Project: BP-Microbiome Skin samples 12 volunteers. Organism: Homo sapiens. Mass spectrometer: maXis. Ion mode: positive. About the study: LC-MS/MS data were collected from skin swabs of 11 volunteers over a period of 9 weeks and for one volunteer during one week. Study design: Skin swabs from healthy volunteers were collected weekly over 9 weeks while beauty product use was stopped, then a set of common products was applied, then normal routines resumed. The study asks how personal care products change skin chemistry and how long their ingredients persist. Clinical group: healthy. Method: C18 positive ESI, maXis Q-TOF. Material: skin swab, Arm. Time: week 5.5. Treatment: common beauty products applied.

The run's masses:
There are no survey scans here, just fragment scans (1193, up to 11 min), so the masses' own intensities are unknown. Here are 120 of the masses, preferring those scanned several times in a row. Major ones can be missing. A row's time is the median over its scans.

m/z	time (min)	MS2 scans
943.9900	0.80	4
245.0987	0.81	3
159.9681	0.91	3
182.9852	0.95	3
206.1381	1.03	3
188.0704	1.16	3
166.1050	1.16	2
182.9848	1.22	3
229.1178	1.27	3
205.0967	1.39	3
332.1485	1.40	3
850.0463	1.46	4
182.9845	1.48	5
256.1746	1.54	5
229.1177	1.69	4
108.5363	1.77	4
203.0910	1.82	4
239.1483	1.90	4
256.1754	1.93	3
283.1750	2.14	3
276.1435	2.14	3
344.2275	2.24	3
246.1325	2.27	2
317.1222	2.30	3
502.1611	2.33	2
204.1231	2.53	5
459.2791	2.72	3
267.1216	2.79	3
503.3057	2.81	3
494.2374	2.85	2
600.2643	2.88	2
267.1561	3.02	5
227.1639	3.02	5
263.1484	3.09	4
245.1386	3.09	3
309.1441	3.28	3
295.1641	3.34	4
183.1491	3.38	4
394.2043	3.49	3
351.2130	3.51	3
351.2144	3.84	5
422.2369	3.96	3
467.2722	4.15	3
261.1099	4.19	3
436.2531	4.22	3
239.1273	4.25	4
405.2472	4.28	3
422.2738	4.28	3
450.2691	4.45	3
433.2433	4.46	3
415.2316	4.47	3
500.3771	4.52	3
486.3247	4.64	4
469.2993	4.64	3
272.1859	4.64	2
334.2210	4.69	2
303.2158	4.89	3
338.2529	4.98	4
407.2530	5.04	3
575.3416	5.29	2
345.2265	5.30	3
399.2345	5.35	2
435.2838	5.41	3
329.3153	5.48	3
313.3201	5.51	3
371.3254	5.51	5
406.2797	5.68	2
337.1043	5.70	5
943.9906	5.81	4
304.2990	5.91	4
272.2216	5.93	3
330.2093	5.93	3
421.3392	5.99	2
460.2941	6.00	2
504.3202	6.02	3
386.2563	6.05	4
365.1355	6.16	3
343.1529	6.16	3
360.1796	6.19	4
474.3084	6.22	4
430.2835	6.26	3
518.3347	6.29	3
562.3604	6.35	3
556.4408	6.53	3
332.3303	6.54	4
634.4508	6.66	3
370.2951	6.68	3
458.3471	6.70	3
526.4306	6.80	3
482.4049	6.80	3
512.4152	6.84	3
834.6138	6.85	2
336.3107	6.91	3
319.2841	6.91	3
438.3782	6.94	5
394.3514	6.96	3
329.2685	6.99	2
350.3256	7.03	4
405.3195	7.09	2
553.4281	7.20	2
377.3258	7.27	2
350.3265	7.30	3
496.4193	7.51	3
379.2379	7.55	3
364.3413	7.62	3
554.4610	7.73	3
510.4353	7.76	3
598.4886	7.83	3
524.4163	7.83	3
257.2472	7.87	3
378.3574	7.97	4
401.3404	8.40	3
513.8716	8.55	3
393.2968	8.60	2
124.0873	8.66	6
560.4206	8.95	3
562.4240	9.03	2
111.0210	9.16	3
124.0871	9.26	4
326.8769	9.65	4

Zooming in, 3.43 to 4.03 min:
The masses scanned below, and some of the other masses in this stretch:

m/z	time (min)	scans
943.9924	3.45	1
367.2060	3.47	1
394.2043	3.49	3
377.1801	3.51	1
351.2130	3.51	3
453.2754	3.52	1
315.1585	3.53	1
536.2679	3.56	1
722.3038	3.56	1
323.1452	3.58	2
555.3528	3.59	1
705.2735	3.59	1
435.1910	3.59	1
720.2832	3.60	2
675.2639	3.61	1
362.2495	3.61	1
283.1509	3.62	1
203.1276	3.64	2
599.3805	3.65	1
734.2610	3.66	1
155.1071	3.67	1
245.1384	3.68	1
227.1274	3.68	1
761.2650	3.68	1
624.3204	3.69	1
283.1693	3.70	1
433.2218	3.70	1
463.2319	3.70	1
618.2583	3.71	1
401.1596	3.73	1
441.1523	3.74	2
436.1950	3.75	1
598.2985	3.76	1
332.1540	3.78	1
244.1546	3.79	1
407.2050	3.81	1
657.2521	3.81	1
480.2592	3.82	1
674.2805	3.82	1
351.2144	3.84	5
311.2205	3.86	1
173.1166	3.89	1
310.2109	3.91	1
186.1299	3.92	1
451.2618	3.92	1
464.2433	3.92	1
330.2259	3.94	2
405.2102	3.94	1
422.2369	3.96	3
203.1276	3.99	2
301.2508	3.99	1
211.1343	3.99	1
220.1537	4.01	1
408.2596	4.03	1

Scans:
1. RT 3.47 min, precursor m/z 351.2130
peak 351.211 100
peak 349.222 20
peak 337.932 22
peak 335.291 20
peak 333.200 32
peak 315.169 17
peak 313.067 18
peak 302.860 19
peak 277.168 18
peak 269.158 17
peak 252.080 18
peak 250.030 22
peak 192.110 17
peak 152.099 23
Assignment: Best ion formula, uncertain: C18H32NaO5+. This spectrum alone may not be enough to confirm it. Some main peaks are unassigned, so the spectrum may be mixed.

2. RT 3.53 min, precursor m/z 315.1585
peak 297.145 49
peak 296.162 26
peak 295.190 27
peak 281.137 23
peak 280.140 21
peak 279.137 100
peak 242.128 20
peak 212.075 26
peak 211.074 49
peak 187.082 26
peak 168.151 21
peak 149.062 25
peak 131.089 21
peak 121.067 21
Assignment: Ion C19H23O4+, likely [M+H]+ of C19H22O4; structure open. Some main peaks are unassigned, so the spectrum may be mixed.

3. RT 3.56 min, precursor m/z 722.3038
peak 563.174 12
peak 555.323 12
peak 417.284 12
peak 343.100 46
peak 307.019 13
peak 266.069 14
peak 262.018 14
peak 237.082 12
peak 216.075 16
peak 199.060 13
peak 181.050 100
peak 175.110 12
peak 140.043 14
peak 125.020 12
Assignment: Best ion formula, uncertain: C35H48NO15+. This ion alone may not settle the call.
Fragment ions: m/z 563.174 C27H31O13+; m/z 417.284 C22H41O7+; m/z 343.100 C15H19O9+; m/z 262.018 C8H8NO9+; m/z 199.060 C9H11O5+; m/z 181.050 C9H9O4+

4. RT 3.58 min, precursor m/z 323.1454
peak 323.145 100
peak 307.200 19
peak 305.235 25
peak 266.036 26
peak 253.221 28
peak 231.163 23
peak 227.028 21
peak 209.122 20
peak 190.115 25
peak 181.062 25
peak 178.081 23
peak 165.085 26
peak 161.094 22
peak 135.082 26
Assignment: Losses from the precursor: C6H10O5 to 161.094.

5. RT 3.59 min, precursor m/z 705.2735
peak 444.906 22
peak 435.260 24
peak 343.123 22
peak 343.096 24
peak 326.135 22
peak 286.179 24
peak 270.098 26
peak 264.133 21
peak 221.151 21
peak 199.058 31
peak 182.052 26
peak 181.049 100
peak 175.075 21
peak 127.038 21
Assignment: Ion C35H45O15+, likely [M+H]+ of C35H44O15; structure open. Class: Lignan glycosides. This scan alone may not settle the call.
Possible structures for C35H44O15 [M+H]+ (probability): COc1cc(CC(CO)C(CO)Cc2ccc(OC3OC(COC(=O)c4cc(OC)c(O)c(OC)c4)C(O)C(O)C3O)c(OC)c2)ccc1O (in silico): 0.14; none of these: 0.86
Fragment ions: m/z 343.123 C12H23O11+; m/z 343.096 C22H15O4+; m/z 181.049 C9H9O4+; m/z 175.075 C11H11O2+; m/z 127.038 C6H7O3+

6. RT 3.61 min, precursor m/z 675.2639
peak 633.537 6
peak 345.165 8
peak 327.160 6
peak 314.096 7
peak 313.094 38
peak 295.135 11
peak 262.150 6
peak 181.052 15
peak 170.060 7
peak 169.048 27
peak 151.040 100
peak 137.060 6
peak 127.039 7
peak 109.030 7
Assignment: Best ion formula, uncertain: C34H43O14+.

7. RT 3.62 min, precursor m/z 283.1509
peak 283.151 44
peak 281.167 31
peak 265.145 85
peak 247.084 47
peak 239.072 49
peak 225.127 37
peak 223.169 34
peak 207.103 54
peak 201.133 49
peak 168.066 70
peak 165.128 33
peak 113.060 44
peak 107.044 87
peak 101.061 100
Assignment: Low-mass fragments fit 165.128 C11H17O+, 101.061 C5H9O2+.

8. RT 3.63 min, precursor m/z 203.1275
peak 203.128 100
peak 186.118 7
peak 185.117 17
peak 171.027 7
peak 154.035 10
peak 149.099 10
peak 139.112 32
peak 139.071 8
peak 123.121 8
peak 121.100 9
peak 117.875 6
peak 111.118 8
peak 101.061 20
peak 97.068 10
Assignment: Ion C10H19O4+, likely [M+H]+ of C10H18O4; structure open.

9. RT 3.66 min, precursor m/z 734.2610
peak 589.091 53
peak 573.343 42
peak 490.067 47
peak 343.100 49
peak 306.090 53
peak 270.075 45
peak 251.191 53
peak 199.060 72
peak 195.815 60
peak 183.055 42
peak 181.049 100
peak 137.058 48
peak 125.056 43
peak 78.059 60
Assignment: Best ion formula, uncertain: C35H44NO16+. This scan alone may not settle the call.
Fragment ions: m/z 343.100 C15H19O9+; m/z 306.090 C22H12NO+; m/z 270.075 C15H12NO4+; m/z 199.060 C9H11O5+; m/z 181.049 C9H9O4+

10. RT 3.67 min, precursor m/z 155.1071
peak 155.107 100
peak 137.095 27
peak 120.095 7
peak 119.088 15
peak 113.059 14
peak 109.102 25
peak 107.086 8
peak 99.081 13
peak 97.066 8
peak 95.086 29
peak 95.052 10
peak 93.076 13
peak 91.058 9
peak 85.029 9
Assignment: Ion C9H15O2+, likely [M+H]+ of C9H14O2; structure open. This scan alone may not settle the call.
Possible structures for C9H14O2 [M+H]+ (probability): Octahydrocoumarin, trans-(-)-, O=C1CCC2CCCCC2O1: 0.15; 2-butyl-2,3-dihydropyran-6-one, CCCCC1CC=CC(=O)O1: 0.06; 2-nonen-4-olide, CCCCCC1C=CC(=O)O1: 0.05; none of these: 0.74
Fragment ions: m/z 155.107 C9H15O2+ precursor; m/z 137.095 C9H13O+ (loss of H2O); m/z 113.059 C6H9O2+ (loss of C3H6); m/z 109.102 C8H13+ (loss of CH2O2); m/z 107.086 C8H11+ (loss of CH4O2); m/z 99.081 C6H11O+ (loss of C3H4O); m/z 95.086 C7H11+ (loss of C2H4O2); m/z 85.029 C4H5O2+ (loss of C5H10)

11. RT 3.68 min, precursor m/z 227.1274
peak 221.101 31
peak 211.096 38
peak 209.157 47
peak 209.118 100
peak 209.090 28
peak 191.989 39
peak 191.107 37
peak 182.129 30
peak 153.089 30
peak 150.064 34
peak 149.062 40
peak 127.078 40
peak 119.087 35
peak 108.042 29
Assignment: The ion is C12H19O4+. This scan alone may not settle the call. Some main peaks are unassigned, so the spectrum may be mixed.

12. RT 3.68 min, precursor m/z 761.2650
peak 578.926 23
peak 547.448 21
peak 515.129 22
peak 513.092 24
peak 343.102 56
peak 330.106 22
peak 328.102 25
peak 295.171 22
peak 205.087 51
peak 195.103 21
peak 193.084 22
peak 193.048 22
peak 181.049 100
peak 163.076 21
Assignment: Best ion formula, uncertain: C37H45O17+. This ion alone may not settle the call.
Fragment ions: m/z 343.102 C15H19O9+; m/z 295.171 C20H23O2+; m/z 205.087 C12H13O3+; m/z 193.084 C11H13O3+; m/z 193.048 C10H9O4+; m/z 181.049 C9H9O4+; m/z 163.076 C10H11O2+

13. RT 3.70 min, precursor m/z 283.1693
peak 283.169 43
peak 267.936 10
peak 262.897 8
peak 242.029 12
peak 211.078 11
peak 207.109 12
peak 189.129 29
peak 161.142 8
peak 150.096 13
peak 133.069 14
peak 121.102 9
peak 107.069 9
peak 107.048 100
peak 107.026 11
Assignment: Best ion formula, uncertain: C19H23O2+.

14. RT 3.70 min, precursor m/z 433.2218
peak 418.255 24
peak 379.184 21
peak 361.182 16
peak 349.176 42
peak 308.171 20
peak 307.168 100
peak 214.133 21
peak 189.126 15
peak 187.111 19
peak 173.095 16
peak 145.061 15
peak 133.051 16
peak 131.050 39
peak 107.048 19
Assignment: Best ion formula, uncertain: C24H33O7+. This scan alone may not settle the call.

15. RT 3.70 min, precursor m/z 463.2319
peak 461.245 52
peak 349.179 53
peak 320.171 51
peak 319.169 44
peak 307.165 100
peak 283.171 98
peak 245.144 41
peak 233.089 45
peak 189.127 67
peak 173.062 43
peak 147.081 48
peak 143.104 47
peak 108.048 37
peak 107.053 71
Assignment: Best ion formula, uncertain: C25H35O8+. This scan alone may not settle the call. Some main peaks are unassigned, so the spectrum may be mixed.

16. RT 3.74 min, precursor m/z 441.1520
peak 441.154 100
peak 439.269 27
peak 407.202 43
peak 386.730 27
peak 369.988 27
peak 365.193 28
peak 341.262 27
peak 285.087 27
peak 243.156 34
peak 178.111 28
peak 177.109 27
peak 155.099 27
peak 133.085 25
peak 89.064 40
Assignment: Best ion formula, uncertain: C22H26NaO8+. This ion alone may not settle the call. Some main peaks are unassigned, so the spectrum may be mixed.

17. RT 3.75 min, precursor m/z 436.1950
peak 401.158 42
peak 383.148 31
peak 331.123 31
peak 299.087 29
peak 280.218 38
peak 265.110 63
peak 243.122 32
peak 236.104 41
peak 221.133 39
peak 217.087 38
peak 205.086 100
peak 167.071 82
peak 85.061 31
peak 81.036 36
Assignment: Best ion formula, uncertain: C22H30NO8+.

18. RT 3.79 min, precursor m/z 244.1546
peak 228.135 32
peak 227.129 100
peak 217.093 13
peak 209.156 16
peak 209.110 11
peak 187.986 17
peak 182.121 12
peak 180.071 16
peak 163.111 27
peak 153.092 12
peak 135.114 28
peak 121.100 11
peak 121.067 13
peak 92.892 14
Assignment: Best ion formula, uncertain: C12H22NO4+.

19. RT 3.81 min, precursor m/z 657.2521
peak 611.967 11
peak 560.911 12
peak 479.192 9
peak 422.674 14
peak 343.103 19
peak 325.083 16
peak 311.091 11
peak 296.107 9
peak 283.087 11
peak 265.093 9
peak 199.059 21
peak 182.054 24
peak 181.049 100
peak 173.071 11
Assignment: Best ion formula, uncertain: C34H41O13+. This ion alone may not settle the call.
Fragment ions: m/z 479.192 C24H31O10+; m/z 343.103 C15H19O9+; m/z 311.091 C18H15O5+; m/z 265.093 C10H17O8+; m/z 199.059 C9H11O5+; m/z 181.049 C9H9O4+

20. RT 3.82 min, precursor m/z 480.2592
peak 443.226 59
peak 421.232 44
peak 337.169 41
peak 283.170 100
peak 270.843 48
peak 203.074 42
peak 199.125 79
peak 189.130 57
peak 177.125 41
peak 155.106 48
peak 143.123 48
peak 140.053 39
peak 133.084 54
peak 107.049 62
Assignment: Best ion formula, uncertain: C25H38NO8+. This spectrum alone may not be enough to confirm it. Some main peaks are unassigned, so the spectrum may be mixed.

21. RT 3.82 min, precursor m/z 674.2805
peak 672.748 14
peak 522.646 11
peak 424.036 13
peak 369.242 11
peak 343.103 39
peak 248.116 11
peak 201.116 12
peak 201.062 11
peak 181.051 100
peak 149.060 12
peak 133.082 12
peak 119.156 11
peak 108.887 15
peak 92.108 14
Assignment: Best ion formula, uncertain: C34H44NO13+. This scan alone may not settle the call.
Fragment ions: m/z 369.242 C24H33O3+; m/z 343.103 C15H19O9+; m/z 149.060 C9H9O2+

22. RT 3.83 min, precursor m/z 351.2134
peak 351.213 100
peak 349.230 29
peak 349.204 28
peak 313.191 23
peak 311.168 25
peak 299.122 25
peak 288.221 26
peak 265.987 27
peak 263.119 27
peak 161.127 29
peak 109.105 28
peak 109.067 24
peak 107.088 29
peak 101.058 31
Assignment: Best ion formula, uncertain: C20H31O5+. This scan alone may not settle the call. Some main peaks are unassigned, so the spectrum may be mixed.

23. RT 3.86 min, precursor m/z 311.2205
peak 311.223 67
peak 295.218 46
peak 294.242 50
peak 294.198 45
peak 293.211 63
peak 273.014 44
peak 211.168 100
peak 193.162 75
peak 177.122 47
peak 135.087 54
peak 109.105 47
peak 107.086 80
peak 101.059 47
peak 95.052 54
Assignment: The ion is C18H31O4+. This scan alone may not settle the call. Some main peaks are unassigned, so the spectrum may be mixed.

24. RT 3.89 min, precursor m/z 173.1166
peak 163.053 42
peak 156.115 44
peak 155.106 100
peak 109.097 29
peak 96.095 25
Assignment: Ion C9H17O3+, likely [M+H]+ of C9H16O3; structure open.
Possible structures for C9H16O3 [M+H]+ (probability): FA 9:1+1O, O=CCCCCCCCC(=O)O: 0.19; 3-(2-hydroxypropyl)-4,5-dimethyloxolan-2-one, CC(O)CC1C(=O)OC(C)C1C: 0.11; 8-oxo-nonanoic acid, CC(=O)CCCCCCC(=O)O: 0.03; none of these: 0.67
Fragment ions: m/z 155.106 C9H15O2+ (loss of H2O)

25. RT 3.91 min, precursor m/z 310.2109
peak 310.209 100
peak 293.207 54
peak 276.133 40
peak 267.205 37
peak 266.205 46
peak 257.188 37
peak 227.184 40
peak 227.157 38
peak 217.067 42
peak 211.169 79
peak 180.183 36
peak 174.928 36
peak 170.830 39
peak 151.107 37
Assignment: Losses from the precursor: HNCO to 267.205.

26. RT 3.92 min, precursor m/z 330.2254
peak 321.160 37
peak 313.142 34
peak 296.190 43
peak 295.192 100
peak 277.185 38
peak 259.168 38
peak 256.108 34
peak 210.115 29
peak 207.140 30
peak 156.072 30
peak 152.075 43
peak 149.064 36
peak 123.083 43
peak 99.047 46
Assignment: Best ion formula, uncertain: C17H32NO5+. This scan alone may not settle the call. Some main peaks are unassigned, so the spectrum may be mixed.

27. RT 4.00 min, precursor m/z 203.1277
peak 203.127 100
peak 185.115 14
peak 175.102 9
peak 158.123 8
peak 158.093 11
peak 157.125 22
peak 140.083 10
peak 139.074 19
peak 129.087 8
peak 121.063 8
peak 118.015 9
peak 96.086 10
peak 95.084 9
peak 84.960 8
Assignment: The ion is C10H19O4+. This scan alone may not settle the call.

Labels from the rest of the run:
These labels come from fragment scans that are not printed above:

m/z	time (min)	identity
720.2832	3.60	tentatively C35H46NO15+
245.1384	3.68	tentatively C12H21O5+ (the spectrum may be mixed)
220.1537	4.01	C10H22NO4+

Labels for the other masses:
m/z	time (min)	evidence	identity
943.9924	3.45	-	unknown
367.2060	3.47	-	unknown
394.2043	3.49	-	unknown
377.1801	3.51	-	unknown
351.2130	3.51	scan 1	tentatively C18H32NaO5+ (the spectrum may be mixed)
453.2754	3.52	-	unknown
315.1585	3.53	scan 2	probably C19H22O4 [M+H]+ (the spectrum may be mixed)
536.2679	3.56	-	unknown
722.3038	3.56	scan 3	tentatively C35H48NO15+
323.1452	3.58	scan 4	unknown
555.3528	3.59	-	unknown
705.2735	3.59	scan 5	probably C35H44O15 [M+H]+
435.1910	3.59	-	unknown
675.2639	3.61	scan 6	tentatively C34H43O14+
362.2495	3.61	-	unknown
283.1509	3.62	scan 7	unknown
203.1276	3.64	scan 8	probably C10H18O4 [M+H]+
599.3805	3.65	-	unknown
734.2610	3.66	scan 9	tentatively C35H44NO16+
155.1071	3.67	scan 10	probably C9H14O2 [M+H]+
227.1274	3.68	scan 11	probably C12H19O4+ (the spectrum may be mixed)
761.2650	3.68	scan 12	tentatively C37H45O17+
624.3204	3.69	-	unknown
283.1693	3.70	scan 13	tentatively C19H23O2+
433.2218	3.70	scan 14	tentatively C24H33O7+
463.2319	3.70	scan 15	tentatively C25H35O8+ (the spectrum may be mixed)
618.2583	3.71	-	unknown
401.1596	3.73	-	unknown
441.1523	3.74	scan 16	tentatively C22H26NaO8+ (the spectrum may be mixed)
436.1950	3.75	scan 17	tentatively C22H30NO8+
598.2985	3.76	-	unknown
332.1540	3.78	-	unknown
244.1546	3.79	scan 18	tentatively C12H22NO4+
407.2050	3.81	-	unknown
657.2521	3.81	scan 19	tentatively C34H41O13+
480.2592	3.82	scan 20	tentatively C25H38NO8+ (the spectrum may be mixed)
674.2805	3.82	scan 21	tentatively C34H44NO13+
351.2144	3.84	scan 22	tentatively C20H31O5+ (the spectrum may be mixed)
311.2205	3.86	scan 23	probably C18H31O4+ (the spectrum may be mixed)
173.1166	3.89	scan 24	probably C9H16O3 [M+H]+
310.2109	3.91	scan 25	unknown
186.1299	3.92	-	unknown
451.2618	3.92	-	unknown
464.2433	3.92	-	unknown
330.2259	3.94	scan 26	tentatively C17H32NO5+ (the spectrum may be mixed)
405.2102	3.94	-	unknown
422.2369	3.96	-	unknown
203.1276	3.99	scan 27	probably C10H19O4+
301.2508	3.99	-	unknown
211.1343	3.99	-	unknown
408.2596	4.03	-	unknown